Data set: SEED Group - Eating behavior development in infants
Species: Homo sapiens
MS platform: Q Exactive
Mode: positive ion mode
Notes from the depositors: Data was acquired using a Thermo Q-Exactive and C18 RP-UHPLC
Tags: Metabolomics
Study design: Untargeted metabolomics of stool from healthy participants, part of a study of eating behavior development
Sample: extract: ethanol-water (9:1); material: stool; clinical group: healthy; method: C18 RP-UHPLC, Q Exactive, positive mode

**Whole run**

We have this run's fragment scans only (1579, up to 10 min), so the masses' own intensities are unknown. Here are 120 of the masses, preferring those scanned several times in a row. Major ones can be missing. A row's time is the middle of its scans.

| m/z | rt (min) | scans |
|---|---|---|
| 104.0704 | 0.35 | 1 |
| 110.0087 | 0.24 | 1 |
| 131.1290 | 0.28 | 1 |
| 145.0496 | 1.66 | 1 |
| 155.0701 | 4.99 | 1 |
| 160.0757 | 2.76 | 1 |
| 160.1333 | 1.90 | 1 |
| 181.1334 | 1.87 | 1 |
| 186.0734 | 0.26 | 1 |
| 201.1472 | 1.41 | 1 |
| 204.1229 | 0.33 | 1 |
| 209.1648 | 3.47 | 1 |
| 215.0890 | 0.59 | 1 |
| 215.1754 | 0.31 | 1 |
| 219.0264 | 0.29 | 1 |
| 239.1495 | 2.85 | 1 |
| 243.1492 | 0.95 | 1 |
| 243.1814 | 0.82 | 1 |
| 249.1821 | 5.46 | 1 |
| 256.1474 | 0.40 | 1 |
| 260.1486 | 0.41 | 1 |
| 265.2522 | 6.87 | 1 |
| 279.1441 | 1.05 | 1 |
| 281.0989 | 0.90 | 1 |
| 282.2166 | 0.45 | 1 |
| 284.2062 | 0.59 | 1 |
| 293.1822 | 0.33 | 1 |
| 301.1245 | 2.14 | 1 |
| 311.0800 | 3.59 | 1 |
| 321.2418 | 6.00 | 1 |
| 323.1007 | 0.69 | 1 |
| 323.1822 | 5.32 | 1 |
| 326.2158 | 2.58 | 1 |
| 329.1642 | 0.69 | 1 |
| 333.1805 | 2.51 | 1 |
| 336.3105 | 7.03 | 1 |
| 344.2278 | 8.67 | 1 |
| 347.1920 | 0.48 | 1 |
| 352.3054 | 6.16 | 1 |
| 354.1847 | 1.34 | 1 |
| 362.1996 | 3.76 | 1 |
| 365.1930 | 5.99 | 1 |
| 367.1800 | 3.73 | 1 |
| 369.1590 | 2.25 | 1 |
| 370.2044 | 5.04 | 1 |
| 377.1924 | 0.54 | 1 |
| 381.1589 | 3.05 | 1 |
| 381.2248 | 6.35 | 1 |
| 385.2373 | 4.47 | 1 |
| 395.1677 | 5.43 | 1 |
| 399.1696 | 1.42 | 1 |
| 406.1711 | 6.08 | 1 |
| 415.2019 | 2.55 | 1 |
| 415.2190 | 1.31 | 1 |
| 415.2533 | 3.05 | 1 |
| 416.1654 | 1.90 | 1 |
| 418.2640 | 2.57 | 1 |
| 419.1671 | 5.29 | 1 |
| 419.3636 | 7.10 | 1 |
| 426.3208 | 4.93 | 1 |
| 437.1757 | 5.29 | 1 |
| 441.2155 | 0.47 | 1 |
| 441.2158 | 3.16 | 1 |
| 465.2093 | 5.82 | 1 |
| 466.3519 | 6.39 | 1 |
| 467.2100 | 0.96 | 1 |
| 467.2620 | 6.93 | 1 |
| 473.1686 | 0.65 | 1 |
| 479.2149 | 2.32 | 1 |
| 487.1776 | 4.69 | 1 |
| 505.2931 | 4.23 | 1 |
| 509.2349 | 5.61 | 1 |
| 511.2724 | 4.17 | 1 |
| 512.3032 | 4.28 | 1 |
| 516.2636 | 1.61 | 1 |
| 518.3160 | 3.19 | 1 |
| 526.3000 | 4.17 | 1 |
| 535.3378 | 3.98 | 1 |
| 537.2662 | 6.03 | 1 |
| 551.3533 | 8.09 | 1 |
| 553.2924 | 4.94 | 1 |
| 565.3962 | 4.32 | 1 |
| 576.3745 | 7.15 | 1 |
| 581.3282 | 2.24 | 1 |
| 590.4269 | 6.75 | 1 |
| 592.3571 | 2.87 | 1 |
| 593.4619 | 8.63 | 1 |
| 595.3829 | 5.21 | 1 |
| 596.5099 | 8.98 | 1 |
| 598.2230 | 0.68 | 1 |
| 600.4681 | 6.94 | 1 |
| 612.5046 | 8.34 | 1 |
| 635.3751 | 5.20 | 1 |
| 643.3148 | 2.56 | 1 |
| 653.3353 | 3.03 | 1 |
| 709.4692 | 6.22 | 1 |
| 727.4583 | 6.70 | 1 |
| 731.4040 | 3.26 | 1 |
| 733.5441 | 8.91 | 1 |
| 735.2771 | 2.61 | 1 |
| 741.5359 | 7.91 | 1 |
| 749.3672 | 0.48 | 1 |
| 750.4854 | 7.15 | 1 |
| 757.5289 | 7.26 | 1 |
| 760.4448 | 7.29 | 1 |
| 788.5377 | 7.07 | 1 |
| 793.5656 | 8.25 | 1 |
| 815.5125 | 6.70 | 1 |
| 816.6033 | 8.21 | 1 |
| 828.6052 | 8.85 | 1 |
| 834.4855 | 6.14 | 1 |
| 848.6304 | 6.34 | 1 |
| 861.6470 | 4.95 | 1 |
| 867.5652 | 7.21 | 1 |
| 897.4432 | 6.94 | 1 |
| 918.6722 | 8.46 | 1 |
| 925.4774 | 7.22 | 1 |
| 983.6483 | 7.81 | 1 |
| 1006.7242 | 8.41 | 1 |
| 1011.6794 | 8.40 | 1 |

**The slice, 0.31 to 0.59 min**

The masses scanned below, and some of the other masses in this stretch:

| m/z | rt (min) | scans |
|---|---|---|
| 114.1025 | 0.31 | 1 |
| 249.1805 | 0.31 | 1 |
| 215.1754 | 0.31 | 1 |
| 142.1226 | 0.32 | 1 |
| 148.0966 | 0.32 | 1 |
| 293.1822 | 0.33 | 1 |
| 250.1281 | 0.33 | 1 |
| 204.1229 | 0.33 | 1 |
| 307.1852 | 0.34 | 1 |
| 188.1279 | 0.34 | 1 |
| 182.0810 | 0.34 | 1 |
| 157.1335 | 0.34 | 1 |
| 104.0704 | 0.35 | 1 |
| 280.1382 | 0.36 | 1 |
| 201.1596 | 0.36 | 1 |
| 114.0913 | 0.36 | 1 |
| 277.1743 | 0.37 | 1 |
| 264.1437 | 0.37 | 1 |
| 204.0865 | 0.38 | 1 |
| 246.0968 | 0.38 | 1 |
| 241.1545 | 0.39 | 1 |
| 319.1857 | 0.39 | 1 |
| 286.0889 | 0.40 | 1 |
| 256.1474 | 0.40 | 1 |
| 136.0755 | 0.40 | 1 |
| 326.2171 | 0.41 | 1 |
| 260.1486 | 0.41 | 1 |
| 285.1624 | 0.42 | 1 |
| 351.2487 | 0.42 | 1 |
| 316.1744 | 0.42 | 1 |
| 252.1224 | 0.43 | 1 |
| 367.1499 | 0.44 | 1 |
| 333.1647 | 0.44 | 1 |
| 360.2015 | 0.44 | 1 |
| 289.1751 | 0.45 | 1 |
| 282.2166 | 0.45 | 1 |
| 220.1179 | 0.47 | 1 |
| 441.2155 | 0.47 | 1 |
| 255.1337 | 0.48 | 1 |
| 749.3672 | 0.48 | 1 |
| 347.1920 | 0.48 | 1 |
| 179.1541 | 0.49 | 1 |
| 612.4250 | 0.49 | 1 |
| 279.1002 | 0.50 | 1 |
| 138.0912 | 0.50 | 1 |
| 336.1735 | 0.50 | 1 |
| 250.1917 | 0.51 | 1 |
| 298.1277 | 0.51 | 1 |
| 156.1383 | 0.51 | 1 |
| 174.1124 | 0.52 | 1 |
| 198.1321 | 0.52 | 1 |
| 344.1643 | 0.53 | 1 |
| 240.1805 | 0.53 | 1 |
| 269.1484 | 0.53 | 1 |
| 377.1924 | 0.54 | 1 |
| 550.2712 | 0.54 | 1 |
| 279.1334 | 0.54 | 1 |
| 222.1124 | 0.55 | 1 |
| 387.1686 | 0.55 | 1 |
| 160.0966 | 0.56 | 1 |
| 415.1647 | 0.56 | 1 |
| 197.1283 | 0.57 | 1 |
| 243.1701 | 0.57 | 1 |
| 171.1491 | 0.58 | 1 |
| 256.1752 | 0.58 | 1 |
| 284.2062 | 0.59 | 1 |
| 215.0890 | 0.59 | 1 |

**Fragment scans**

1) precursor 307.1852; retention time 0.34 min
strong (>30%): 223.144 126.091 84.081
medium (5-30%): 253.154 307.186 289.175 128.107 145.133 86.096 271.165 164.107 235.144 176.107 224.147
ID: Ion C13H27N2O6+, likely [M+H]+ of C13H26N2O6; structure open. (p = 0.99). Likely class: Organooxygen compounds.
Chance of each structure for C13H26N2O6 [M+H]+:
CC(=O)NCCCCCNCC(=O)C(O)C(O)C(O)CO (in silico) (0.18)
CC(=O)NCCCCCNCC1(O)OC(CO)C(O)C1O (in silico) (0.03)
not listed (0.79)
Assigned peaks:
84.081: C5H10N+
86.096: C5H12N+
126.091: C7H12NO+ loss of C6H15NO5
128.107: C7H14NO+ loss of C6H13NO5
145.133: C7H17N2O+ loss of C6H10O5
164.107: C10H14NO+
176.107: C11H14NO+
223.144: C12H19N2O2+
235.144: C13H19N2O2+
253.154: C13H21N2O3+ loss of 3 H2O
271.165: C13H23N2O4+ loss of 2 H2O
289.175: C13H25N2O5+ loss of H2O
307.186: precursor

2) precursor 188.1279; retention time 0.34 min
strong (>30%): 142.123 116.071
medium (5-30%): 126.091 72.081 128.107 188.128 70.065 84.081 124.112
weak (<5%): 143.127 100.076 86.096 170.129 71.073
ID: Ion C9H18NO3+, likely [M+H]+ of C9H17NO3; structure open. (p = 0.93). Likely class: Carboxylic acids and derivatives.
Assigned peaks:
70.065: C4H8N+ loss of C5H10O3
72.081: C4H10N+ loss of C5H8O3
84.081: C5H10N+ loss of C4H8O3
86.096: C5H12N+ loss of C4H6O3
100.076: C5H10NO+ loss of C4H8O2
116.071: C5H10NO2+ loss of C4H8O
124.112: C8H14N+ loss of CH2O2 + H2O
126.091: C7H12NO+ loss of C2H6O2
128.107: C7H14NO+ loss of C2H4O2
142.123: C8H16NO+ loss of CH2O2
188.128: precursor

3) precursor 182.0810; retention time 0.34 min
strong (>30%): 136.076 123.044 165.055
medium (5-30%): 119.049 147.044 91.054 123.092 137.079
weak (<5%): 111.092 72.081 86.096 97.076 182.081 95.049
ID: Tyrosine, C9H11NO3, [M+H]+, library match (level 2). SMILES NC(Cc1ccc(O)cc1)C(=O)O. Class: Carboxylic acids and derivatives.
Assigned peaks:
91.054: C7H7+ loss of C2H5NO3
95.049: C6H7O+ loss of C3H5NO2
119.049: C8H7O+ loss of CH5NO2
123.044: C7H7O2+ loss of C2H5NO
136.076: C8H10NO+ loss of CH2O2
147.044: C9H7O2+ loss of H2O + NH3
165.055: C9H9O3+ loss of NH3
182.081: precursor

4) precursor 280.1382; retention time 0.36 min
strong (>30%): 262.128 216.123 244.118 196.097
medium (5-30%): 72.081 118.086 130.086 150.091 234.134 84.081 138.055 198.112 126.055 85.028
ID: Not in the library, but it fragments like a known compound (CC(C)(C)C(N)C(=O)OCC(=O)C(O)C(O)C(O)CO) offset by -14.0157 = -CH2. Likely C11H21NO7, observed as [M+H]+. The scaffold is a hypothesis.
Assigned peaks:
72.081: C4H10N+
84.081: C5H10N+ loss of C6H12O7
85.028: C4H5O2+ loss of C7H17NO5
118.086: C5H12NO2+ loss of C6H10O5
130.086: C6H12NO2+ loss of C5H10O5
150.091: C9H12NO+
196.097: C10H14NO3+
198.112: C10H16NO3+
216.123: C10H18NO4+ loss of CH2O2 + H2O
234.134: C10H20NO5+ loss of CH2O2
244.118: C11H18NO5+ loss of 2 H2O
262.128: C11H20NO6+ loss of H2O

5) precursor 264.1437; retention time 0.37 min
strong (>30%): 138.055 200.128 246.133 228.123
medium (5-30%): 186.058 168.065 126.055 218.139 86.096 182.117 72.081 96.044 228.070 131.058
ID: Ion C11H22NO6+, likely [M+H]+ of C11H21NO6; structure open. (p = 0.99). Likely class: Carboxylic acids and derivatives.
Chance of each structure for C11H21NO6 [M+H]+:
CC(C)CC(NC(C=O)C(O)C(O)CO)C(=O)O (in silico) (0.07)
CC(C)CC(NCC(=O)C(O)C(O)CO)C(=O)O (0.04)
not listed (0.89)
Assigned peaks:
72.081: C4H10N+ loss of C7H12O6
86.096: C5H12N+ loss of C6H10O6
96.044: C5H6NO+
126.055: C6H8NO2+
138.055: C7H8NO2+
168.065: C8H10NO3+
182.117: C10H16NO2+
200.128: C10H18NO3+ loss of CH2O2 + H2O
218.139: C10H20NO4+ loss of CH2O2
228.123: C11H18NO4+ loss of 2 H2O
246.133: C11H20NO5+ loss of H2O

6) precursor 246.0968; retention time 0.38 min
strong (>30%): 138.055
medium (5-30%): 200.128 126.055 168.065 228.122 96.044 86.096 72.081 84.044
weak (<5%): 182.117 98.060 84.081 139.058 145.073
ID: The ion is C10H16NO6+. (p = 0.95).
Assigned peaks:
72.081: C4H10N+ loss of C6H6O6
84.044: C4H6NO+ loss of C6H10O5
86.096: C5H12N+ loss of C5H4O6
96.044: C5H6NO+ loss of C5H10O5
98.060: C5H8NO+ loss of C5H8O5
126.055: C6H8NO2+ loss of C4H8O4
138.055: C7H8NO2+ loss of C3H8O4
168.065: C8H10NO3+ loss of C2H6O3

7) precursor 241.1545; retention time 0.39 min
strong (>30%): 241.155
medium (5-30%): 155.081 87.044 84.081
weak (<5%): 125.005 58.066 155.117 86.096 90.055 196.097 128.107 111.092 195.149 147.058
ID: The ion is C12H21N2O3+. (p = 0.98).
Assigned peaks:
58.066: C3H8N+ loss of C9H13NO3
84.081: C5H10N+ loss of C7H11NO3
86.096: C5H12N+ loss of C7H9NO3
87.044: C4H7O2+ loss of C8H14N2O
90.055: C3H8NO2+ loss of C9H13NO
111.092: C6H11N2+ loss of C6H10O3
128.107: C7H14NO+ loss of C5H7NO2
155.081: C7H11N2O2+ loss of C5H10O
155.117: C8H15N2O+ loss of C4H6O2
195.149: C11H19N2O+ loss of CH2O2
196.097: C10H14NO3+ loss of C2H7N
241.155: precursor

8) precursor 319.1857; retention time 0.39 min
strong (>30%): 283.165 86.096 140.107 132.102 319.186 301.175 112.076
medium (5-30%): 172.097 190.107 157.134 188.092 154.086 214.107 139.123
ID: Ion C14H27N2O6+, likely [M+H]+ of C14H26N2O6; structure open. (p = 0.83).
Assigned peaks:
86.096: C5H12N+
112.076: C6H10NO+
132.102: C6H14NO2+ loss of C8H13NO4
139.123: C8H15N2+ loss of C6H12O6
140.107: C8H14NO+ loss of C6H13NO5
154.086: C8H12NO2+ loss of C6H15NO4
157.134: C8H17N2O+ loss of C6H10O5
172.097: C8H14NO3+ loss of C6H13NO3
188.092: C8H14NO4+ loss of C6H13NO2
190.107: C8H16NO4+ loss of C6H11NO2
214.107: C10H16NO4+ loss of C4H11NO2
283.165: C14H23N2O4+ loss of 2 H2O
301.175: C14H25N2O5+ loss of H2O
319.186: precursor

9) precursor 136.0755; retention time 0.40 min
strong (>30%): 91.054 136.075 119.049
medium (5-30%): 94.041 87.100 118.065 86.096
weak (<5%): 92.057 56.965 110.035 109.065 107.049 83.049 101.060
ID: The ion is C8H10NO+. Possibly formed in the source. (p = 1.00).
Assigned peaks:
91.054: C7H7+ loss of CH3NO
94.041: C6H6O+•
118.065: C8H8N+ loss of H2O
119.049: C8H7O+ loss of NH3
136.075: precursor

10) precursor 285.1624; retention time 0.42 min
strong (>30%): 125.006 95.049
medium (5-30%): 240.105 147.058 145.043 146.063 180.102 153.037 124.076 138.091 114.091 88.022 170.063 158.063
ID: Precursor loses C2H7N to 240.105. Ranked ion formulas (unconfirmed): C14H25N2O2S+, score 0.54. The first would be C14H24N2O2S as [M+H]+. If C14H25N2O2S+: assigned product ions: 240.105 C12H18NO2S+, 180.102 C10H14NO2+, 170.063 C8H12NOS+, 158.063 C7H12NOS+, 153.037 C8H9OS+, 147.058 C5H11N2OS+, 146.063 C6H12NOS+, 145.043 C5H9N2OS+, 138.091 C8H12NO+, 125.006 C6H5OS+, 124.076 C7H10NO+, 114.091 C6H12NO+, 95.049 C6H7O+, 88.022 C3H6NS+.

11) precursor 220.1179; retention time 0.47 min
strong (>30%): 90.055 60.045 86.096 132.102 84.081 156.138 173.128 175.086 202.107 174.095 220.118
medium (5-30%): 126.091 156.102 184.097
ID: Ion C9H18NO5+, likely [M+H]+ of C9H17NO5; structure open. (p = 1.00).
Chance of each structure for C9H17NO5 [M+H]+:
pantothenic acid, CC(C)(CO)C(O)C(=O)NCCC(=O)O (0.48)
2-[(2,4-dihydroxy-3,3-dimethylbutanoyl)amino]propanoic acid, CC(NC(=O)C(O)C(C)(C)CO)C(=O)O (0.09)
not listed (0.43)
Assigned peaks:
60.045: C2H6NO+ loss of C7H12O4
84.081: C5H10N+ loss of C4H8O5
86.096: C5H12N+ loss of C4H6O5
90.055: C3H8NO2+ loss of C6H10O3
126.091: C7H12NO+ loss of C2H6O4
132.102: C6H14NO2+ loss of C3H4O3
156.102: C8H14NO2+ loss of CH2O2 + H2O
184.097: C9H14NO3+ loss of 2 H2O
202.107: C9H16NO4+ loss of H2O
220.118: precursor

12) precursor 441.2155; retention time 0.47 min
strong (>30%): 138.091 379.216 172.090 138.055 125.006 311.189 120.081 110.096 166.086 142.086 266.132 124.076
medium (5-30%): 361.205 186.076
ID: Ion formula probably C18H34NO11+. The selected precursor is its M+1 isotope peak. (p = 0.66)

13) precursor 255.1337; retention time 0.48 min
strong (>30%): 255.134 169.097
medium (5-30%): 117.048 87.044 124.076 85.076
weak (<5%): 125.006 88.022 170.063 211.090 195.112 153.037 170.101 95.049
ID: Ion formula probably C12H19N2O4+. (p = 0.64).
Assigned peaks:
85.076: C4H9N2+ loss of C8H10O4
87.044: C4H7O2+ loss of C8H12N2O2
124.076: C7H10NO+ loss of C5H9NO3
169.097: C8H13N2O2+ loss of C4H6O2
195.112: C10H15N2O2+ loss of C2H4O2
255.134: precursor

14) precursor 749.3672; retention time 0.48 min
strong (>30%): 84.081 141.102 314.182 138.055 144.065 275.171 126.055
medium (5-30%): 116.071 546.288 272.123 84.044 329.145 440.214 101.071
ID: Precursor loses C8H13NO5 to 546.288. By mass alone: 144.065 C6H10NO3+, 141.102 C7H13N2O+, 138.055 C7H8NO2+, 126.055 C6H8NO2+, 116.071 C5H10NO2+, 101.071 C4H9N2O+, 84.081 C5H10N+, 84.044 C4H6NO+. Commonly read as 84.081 (lysine or pipecolate immonium), 84.044 (glutamate or glutamine fragment), though other structures fit.

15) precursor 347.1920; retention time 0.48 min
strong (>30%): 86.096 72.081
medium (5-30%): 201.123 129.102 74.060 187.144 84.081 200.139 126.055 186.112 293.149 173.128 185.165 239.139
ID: Ion C14H27N4O6+, likely [M+H]+ of C14H26N4O6; structure open. This scan alone may not settle the call. (p = 0.88).
Assigned peaks:
72.081: C4H10N+
74.060: C3H8NO+
84.081: C5H10N+
86.096: C5H12N+
126.055: C6H8NO2+
129.102: C6H13N2O+
173.128: C8H17N2O2+ loss of C6H10N2O4
185.165: C10H21N2O+ loss of C4H6N2O5
186.112: C9H16NO3+ loss of C5H11N3O3
187.144: C9H19N2O2+ loss of C5H8N2O4
200.139: C9H18N3O2+ loss of C5H9NO4
201.123: C9H17N2O3+ loss of C5H10N2O3
239.139: C12H19N2O3+ loss of C2H8N2O3

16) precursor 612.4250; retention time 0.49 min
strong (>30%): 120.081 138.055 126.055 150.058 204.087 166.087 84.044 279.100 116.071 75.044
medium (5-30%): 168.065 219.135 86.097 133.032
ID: By mass alone: 138.055 C7H8NO2+, 126.055 C6H8NO2+, 120.081 C8H10N+, 116.071 C5H10NO2+, 86.097 C5H12N+, 84.044 C4H6NO+, 75.044 C3H7O2+. Commonly read as 120.081 (phenylalanine immonium), 86.097 (leucine or isoleucine immonium), 84.044 (glutamate or glutamine fragment), though other structures fit.

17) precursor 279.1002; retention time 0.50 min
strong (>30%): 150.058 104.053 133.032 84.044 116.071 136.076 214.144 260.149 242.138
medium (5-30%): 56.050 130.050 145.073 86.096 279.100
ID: The ion is C10H19N2O5S+. (p = 0.99). Likely class: Carboxylic acids and derivatives.
Assigned peaks:
56.050: C3H6N+
84.044: C4H6NO+ loss of C6H13NO4S
86.096: C5H12N+ loss of C5H7NO5S
104.053: C4H10NS+ loss of C6H9NO5
116.071: C5H10NO2+ loss of C5H9NO3S
130.050: C5H8NO3+ loss of C5H11NO2S
133.032: C5H9O2S+ loss of C5H10N2O3
136.076: C8H10NO+
150.058: C5H12NO2S+ loss of C5H7NO3
279.100: precursor

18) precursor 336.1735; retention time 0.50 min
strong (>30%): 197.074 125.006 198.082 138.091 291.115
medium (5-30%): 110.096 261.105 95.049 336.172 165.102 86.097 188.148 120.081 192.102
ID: Precursor loses C2H7N to 291.115. By mass alone: 165.102 C9H13N2O+, 138.091 C8H12NO+, 120.081 C8H10N+, 110.096 C7H12N+, 95.049 C6H7O+, 86.097 C5H12N+. Ranked ion formulas (unconfirmed): C17H26N3O2S+, score 0.34.

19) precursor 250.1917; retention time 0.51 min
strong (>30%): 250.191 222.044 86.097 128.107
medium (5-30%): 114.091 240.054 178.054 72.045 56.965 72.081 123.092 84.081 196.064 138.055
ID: Ion formula probably C14H24N3O+. Another ion of the same compound would help confirm this. (p = 0.54).
Assigned peaks:
72.045: C3H6NO+ loss of C11H18N2
72.081: C4H10N+ loss of C10H14N2O
84.081: C5H10N+ loss of C9H14N2O
86.097: C5H12N+ loss of C9H12N2O
114.091: C6H12NO+ loss of C8H12N2
123.092: C7H11N2+ loss of C7H13NO
128.107: C7H14NO+ loss of C7H10N2
250.191: precursor

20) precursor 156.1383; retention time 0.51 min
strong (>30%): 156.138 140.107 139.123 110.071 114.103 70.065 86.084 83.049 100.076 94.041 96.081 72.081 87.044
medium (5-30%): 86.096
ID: Ion C9H18NO+, likely [M+H]+ of C9H17NO; structure open. (p = 0.73).
Assigned peaks:
70.065: C4H8N+ loss of C5H10O
72.081: C4H10N+ loss of C5H8O
83.049: C5H7O+ loss of C4H11N
86.096: C5H12N+ loss of C4H6O
96.081: C6H10N+ loss of C3H8O
100.076: C5H10NO+ loss of C4H8
140.107: C8H14NO+ loss of CH4
156.138: precursor

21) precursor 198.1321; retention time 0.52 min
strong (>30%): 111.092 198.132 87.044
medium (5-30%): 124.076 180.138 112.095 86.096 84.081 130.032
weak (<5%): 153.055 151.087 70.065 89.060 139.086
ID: Ion formula probably C10H17N2O2+. The selected precursor is its M+1 isotope peak. (p = 0.83)

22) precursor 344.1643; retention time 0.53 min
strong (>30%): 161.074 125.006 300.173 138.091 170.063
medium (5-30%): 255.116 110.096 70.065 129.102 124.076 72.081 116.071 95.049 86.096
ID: Ion formula probably C15H26N3O4S+. (p = 0.78).
Assigned peaks:
70.065: C4H8N+
72.081: C4H10N+
86.096: C5H12N+
95.049: C6H7O+
110.096: C7H12N+
116.071: C5H10NO2+
124.076: C7H10NO+
125.006: C6H5OS+
129.102: C6H13N2O+
138.091: C8H12NO+
161.074: C6H13N2OS+ loss of C9H13NO3
170.063: C8H12NOS+ loss of C7H14N2O3
255.116: C12H19N2O2S+ loss of C3H7NO2
300.173: C14H26N3O2S+ loss of CO2

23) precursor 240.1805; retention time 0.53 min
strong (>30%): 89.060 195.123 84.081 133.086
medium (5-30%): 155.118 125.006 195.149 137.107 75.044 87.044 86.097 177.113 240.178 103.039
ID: Ion formula probably C10H26NO5+. (p = 0.82).
Assigned peaks:
75.044: C3H7O2+
87.044: C4H7O2+
89.060: C4H9O2+
103.039: C4H7O3+
177.113: C8H17O4+
195.123: C8H19O5+ loss of C2H7N
240.178: precursor

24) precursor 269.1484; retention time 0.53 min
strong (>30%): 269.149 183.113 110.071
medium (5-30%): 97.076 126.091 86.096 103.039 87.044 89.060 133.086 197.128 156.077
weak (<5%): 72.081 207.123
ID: By mass alone: 126.091 C7H12NO+, 110.071 C5H8N3+, 103.039 C4H7O3+, 97.076 C5H9N2+, 89.060 C4H9O2+, 87.044 C4H7O2+, 86.096 C5H12N+, 72.081 C4H10N+. Commonly read as 110.071 (histidine immonium), 89.060 (polyethylene glycol unit), 86.096 (leucine or isoleucine immonium), though other structures fit.

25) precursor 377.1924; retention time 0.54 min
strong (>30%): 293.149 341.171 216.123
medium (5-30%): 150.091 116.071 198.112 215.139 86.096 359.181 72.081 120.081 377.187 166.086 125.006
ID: Ion C16H29N2O8+, likely [M+H]+ of C16H28N2O8; structure open. (p = 0.88). Likely class: Carboxylic acids and derivatives.
Chance of each structure for C16H28N2O8 [M+H]+:
CC(C)C(NCC(=O)C(O)C(O)C(O)CO)C(=O)N1CCCC1C(=O)O (in silico) (0.09)
CC(C)C(NCC1(O)OC(CO)C(O)C1O)C(=O)N1CCCC1C(=O)O (in silico) (0.05)
not listed (0.86)
Assigned peaks:
72.081: C4H10N+
86.096: C5H12N+
116.071: C5H10NO2+
120.081: C8H10N+
150.091: C9H12NO+
166.086: C9H12NO2+
198.112: C10H16NO3+ loss of C6H13NO5
215.139: C10H19N2O3+ loss of C6H10O5
216.123: C10H18NO4+ loss of C6H11NO4
293.149: C15H21N2O4+
341.171: C16H25N2O6+ loss of 2 H2O
359.181: C16H27N2O7+ loss of H2O

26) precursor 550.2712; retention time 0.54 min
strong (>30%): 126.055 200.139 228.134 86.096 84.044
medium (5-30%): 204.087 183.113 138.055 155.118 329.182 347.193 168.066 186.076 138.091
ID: Ion C22H40N5O11+, likely [M+H]+ of C22H39N5O11; structure open. (p = 0.99).
Chance of each structure for C22H39N5O11 [M+H]+:
CC(=O)NC1C(OC(C)C(NC(=O)C(CC(C)C)NC(=O)C(N)CC(N)=O)C(=O)O)OC(CO)C(O)C1O (in silico) (0.07)
CC(=O)NC1C(NC(=O)CC(N)C(=O)NC(CC(C)C)C(=O)NC(C(=O)O)C(C)O)OC(CO)C(O)C1O (in silico) (0.07)
CCC(C)C(NC(=O)C(N)CC(N)=O)C(=O)NC(C(=O)O)C(C)OC1OC(CO)C(O)C(O)C1NC(C)=O (in silico) (0.03)
not listed (0.83)
Assigned peaks:
84.044: C4H6NO+
86.096: C5H12N+
126.055: C6H8NO2+
138.055: C7H8NO2+
138.091: C8H12NO+
155.118: C8H15N2O+
168.066: C8H10NO3+
183.113: C9H15N2O2+
186.076: C8H12NO4+
200.139: C9H18N3O2+
204.087: C8H14NO5+
228.134: C10H18N3O3+
347.193: C14H27N4O6+

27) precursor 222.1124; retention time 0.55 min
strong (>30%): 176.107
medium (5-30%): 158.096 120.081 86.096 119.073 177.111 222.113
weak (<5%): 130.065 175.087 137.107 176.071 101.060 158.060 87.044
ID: [M+H]+ of C12H15NO3; best candidate, uncertain: 2-(2-oxopropylamino)-3-phenylpropanoic acid, CC(=O)CNC(Cc1ccccc1)C(=O)O. (p = 0.53).
Chance of each structure for C12H15NO3 [M+H]+:
2-(2-oxopropylamino)-3-phenylpropanoic acid, CC(=O)CNC(Cc1ccccc1)C(=O)O (0.53)
not listed (0.47)
Assigned peaks:
86.096: C5H12N+ loss of C7H4O3
120.081: C8H10N+ loss of C4H6O3
130.065: C9H8N+ loss of C3H8O3
158.096: C11H12N+ loss of CH2O2 + H2O
176.107: C11H14NO+ loss of CH2O2
222.113: precursor

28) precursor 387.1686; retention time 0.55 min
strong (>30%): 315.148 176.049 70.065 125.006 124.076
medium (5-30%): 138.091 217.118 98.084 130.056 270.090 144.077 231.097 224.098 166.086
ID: By mass alone: 144.077 C5H10N3O2+, 138.091 C8H12NO+, 124.076 C7H10NO+, 70.065 C4H8N+. Commonly read as 70.065 (proline immonium), though other structures fit. Ranked ion formulas (unconfirmed): C16H27N4O5S+, score 0.10.

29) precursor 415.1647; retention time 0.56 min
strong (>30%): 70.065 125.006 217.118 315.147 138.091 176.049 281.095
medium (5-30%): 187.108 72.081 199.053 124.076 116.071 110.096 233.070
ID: Ion C17H27N4O6S+, likely [M+H]+ of C17H26N4O6S; structure open. This scan alone may not settle the call. (p = 0.74).
Assigned peaks:
70.065: C4H8N+
72.081: C4H10N+
110.096: C7H12N+
116.071: C5H10NO2+
124.076: C7H10NO+
125.006: C6H5OS+
138.091: C8H12NO+
187.108: C8H15N2O3+
217.118: C9H17N2O4+ loss of C8H10N2O2S
281.095: C13H17N2O3S+ loss of C4H10N2O3
315.147: C13H23N4O3S+ loss of C4H4O3

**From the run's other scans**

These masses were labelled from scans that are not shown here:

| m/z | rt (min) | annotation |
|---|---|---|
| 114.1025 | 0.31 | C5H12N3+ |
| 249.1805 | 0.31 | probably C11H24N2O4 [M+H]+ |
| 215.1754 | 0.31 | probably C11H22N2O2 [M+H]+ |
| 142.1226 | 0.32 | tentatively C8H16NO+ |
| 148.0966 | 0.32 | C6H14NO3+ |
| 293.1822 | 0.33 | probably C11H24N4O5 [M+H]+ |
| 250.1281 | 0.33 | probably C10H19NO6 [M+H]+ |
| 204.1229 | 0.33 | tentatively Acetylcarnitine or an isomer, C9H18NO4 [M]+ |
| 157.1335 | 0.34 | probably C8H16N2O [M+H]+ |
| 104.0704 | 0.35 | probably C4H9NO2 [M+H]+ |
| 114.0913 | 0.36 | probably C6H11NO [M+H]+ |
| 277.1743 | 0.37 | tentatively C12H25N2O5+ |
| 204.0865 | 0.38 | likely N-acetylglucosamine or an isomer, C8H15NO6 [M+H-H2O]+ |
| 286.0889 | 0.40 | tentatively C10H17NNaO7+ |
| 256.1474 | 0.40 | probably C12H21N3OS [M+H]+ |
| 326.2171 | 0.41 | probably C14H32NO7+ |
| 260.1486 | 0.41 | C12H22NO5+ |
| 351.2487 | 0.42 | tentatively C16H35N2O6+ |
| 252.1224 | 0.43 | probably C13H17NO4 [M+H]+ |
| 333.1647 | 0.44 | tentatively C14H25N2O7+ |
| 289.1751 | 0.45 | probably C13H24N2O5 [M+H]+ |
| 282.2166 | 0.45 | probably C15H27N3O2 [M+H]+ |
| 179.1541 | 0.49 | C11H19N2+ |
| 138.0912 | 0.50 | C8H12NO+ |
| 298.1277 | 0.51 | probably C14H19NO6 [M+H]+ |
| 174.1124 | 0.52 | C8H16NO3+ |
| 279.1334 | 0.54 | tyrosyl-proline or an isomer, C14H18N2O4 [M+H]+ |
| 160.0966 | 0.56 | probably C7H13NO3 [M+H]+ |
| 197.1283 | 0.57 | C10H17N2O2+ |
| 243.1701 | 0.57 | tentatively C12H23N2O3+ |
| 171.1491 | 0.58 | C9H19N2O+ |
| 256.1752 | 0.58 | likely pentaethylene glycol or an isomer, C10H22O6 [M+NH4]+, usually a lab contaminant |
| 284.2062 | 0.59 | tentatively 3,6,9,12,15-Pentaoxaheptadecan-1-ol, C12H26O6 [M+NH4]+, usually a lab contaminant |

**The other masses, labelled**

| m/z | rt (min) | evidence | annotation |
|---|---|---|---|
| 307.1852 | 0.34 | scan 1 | probably C13H26N2O6 [M+H]+ |
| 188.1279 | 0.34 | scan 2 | probably C9H17NO3 [M+H]+ |
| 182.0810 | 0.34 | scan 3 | putatively Tyrosine, C9H11NO3 [M+H]+ |
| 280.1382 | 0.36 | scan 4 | probably C11H21NO7 [M+H]+ |
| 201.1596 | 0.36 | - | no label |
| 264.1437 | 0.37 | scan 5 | probably C11H21NO6 [M+H]+ |
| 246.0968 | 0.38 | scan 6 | C10H16NO6+ |
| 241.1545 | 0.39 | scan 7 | C12H21N2O3+ |
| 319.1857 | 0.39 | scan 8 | probably C14H26N2O6 [M+H]+ |
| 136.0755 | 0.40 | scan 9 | C8H10NO+ |
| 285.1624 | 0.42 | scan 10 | no label |
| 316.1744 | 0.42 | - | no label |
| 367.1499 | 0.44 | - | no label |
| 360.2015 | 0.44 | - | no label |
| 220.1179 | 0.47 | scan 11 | probably C9H17NO5 [M+H]+ |
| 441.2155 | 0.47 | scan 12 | perhaps an isotope peak of C18H34NO11+ |
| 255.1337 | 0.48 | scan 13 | tentatively C12H19N2O4+ |
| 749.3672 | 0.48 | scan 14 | no label |
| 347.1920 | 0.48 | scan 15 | probably C14H26N4O6 [M+H]+ |
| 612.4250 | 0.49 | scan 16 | no label |
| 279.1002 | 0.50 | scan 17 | C10H19N2O5S+ |
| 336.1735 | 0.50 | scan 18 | no label |
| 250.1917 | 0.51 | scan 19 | tentatively C14H24N3O+ |
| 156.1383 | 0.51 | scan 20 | probably C9H17NO [M+H]+ |
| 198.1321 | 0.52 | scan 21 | perhaps an isotope peak of C10H17N2O2+ |
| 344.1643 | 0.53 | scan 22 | tentatively C15H26N3O4S+ |
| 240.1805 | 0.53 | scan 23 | tentatively C10H26NO5+ |
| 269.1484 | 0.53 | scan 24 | no label |
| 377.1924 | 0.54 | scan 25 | probably C16H28N2O8 [M+H]+ |
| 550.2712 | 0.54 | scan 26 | probably C22H39N5O11 [M+H]+ |
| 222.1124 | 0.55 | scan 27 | tentatively 2-(2-oxopropylamino)-3-phenylpropanoic acid, C12H15NO3 [M+H]+ |
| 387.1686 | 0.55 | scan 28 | no label |
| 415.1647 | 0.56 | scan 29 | probably C17H26N4O6S [M+H]+ |
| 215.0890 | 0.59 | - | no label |